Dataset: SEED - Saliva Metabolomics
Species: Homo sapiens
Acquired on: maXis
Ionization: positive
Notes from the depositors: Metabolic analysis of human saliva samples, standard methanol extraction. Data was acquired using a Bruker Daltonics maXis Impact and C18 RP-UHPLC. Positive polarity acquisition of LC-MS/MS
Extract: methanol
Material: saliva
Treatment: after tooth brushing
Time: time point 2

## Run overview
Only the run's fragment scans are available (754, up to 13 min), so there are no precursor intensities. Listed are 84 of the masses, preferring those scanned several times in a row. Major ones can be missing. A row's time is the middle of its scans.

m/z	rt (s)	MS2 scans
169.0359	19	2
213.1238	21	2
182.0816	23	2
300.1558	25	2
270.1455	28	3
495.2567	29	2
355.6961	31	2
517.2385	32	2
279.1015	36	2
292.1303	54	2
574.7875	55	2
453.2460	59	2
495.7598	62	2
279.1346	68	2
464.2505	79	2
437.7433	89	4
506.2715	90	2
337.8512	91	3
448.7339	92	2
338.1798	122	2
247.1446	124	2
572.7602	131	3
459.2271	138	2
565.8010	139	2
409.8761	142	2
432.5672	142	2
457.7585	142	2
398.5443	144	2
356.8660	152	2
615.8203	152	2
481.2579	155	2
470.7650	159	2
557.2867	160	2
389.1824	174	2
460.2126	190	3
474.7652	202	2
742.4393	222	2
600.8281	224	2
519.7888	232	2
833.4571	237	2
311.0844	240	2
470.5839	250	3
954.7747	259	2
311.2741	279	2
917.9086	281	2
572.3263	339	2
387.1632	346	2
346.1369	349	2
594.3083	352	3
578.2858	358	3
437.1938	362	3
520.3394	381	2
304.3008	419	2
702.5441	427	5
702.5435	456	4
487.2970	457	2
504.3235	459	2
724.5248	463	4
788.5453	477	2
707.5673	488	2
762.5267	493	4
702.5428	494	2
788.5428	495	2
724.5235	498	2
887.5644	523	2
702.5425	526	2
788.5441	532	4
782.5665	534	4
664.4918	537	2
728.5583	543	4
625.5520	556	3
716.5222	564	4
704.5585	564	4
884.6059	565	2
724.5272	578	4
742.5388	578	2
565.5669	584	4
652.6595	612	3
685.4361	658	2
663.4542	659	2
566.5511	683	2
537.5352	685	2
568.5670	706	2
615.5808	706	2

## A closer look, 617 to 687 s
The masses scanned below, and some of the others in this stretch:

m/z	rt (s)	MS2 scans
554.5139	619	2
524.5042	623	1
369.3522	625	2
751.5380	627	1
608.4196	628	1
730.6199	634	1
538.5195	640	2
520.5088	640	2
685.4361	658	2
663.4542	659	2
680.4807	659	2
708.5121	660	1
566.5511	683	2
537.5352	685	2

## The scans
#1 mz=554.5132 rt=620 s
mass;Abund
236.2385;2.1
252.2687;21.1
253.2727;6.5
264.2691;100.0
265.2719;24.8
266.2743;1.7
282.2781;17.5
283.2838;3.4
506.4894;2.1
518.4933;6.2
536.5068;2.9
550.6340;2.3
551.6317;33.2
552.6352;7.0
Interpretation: Likely formula C34H67NO4 ([M+H]+, ion C34H68NO4+). Confidence 0.98.

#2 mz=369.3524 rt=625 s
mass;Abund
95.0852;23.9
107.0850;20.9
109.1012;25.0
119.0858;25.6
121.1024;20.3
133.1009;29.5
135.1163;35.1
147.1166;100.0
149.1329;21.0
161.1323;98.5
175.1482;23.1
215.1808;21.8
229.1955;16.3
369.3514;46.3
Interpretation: Assigned product ions: 161.1323 C12H17+, 147.1166 C11H15+. Ion formula C27H45+; adduct and structure open. Confidence 1.00. Likely class: Steroids and steroid derivatives.

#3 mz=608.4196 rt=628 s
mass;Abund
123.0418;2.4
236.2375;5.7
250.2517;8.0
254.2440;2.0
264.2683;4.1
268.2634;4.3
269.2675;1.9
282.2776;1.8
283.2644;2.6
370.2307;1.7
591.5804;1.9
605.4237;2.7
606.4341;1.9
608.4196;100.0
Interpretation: Best ion formula, uncertain: C36H60NNaO3P+. Another ion of the same compound would help confirm this.

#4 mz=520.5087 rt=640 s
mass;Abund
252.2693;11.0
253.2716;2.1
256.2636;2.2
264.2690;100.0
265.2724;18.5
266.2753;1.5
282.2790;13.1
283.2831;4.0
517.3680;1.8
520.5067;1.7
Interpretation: The fragments point to ceramide: Cer 18:1;O2/16:0, C34H67NO3, [M+H-H2O]+.

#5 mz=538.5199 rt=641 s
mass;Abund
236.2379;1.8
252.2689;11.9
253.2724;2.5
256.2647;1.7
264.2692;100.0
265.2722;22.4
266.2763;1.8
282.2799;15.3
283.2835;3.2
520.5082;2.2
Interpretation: Comes out with scan 4, and the two masses fit one molecule, C34H67NO3, as [M+H-H2O]+ there and [M+H]+ here. Assigned product ions: 282.2799 C18H36NO+, 264.2692 C18H34N+, 252.2689 C17H34N+. ceramide; Cer 18:1;O2/16:0; C34H67NO3; [M+H]+. Double-bond positions are not determined.

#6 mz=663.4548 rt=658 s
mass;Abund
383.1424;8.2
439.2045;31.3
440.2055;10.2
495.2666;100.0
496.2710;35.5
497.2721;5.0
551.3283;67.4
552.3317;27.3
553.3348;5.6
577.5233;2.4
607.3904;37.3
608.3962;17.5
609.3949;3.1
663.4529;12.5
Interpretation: The precursor loses C4H8 (butene) to 607.3904. [M+H]+, C42H63O4P, O(c1ccc(C(C)(C)C)cc1C(C)(C)C)P(=O)(Oc1ccc(C(C)(C)C)cc1C(C)(C)C)Oc1ccc(C(C)(C)C)cc1C(C)(C)C, Tris(2,4-di-tert-butylphenyl)phosphate [level 2]

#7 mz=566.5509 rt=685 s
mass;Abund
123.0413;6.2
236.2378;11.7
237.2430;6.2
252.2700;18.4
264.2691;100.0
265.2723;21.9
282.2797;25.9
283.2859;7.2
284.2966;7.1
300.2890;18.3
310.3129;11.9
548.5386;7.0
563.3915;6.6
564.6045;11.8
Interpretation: Fragment formulas: 282.2797 C18H36NO+, 264.2691 C18H34N+, 252.2700 C17H34N+. [M+H]+ of Cer 18:1;O2/18:0, C36H71NO3 (rule-based lipid annotation).

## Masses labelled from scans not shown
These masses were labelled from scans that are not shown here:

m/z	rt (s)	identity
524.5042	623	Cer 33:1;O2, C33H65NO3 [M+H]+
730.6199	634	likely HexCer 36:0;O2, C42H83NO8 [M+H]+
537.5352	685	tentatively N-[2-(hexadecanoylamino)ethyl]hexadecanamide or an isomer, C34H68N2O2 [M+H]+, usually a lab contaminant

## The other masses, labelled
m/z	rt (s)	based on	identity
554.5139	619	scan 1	probably C34H67NO4 [M+H]+
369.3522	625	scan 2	C27H45+
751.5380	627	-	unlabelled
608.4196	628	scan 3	tentatively C36H60NNaO3P+
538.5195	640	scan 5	Cer 18:1;O2/16:0, C34H67NO3 [M+H]+
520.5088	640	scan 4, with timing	probably [M+H-H2O]+ of the molecule that gives 538.5195 (Cer 18:1;O2/16:0)
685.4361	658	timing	probably [M+Na]+ of the molecule that gives 663.4542 (putatively Tris(2,4-di-tert-butylphenyl)phosphate), usually a lab contaminant
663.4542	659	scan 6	putatively Tris(2,4-di-tert-butylphenyl)phosphate, C42H63O4P [M+H]+, usually a lab contaminant
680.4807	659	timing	probably [M+NH4]+ of the molecule that gives 663.4542 (putatively Tris(2,4-di-tert-butylphenyl)phosphate), usually a lab contaminant
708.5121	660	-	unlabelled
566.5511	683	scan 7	Cer 18:1;O2/18:0, C36H71NO3 [M+H]+

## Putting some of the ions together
- At 640 s, 2 masses probably come from one molecule, Cer 18:1;O2/16:0 (C34H67NO3): 538.5195 [M+H]+ and 520.5088 [M+H-H2O]+.
- At 659 s, 3 masses probably come from one molecule, putatively Tris(2,4-di-tert-butylphenyl)phosphate (C42H63O4P), usually a lab contaminant: 663.4542 [M+H]+, 685.4361 [M+Na]+ and 680.4807 [M+NH4]+.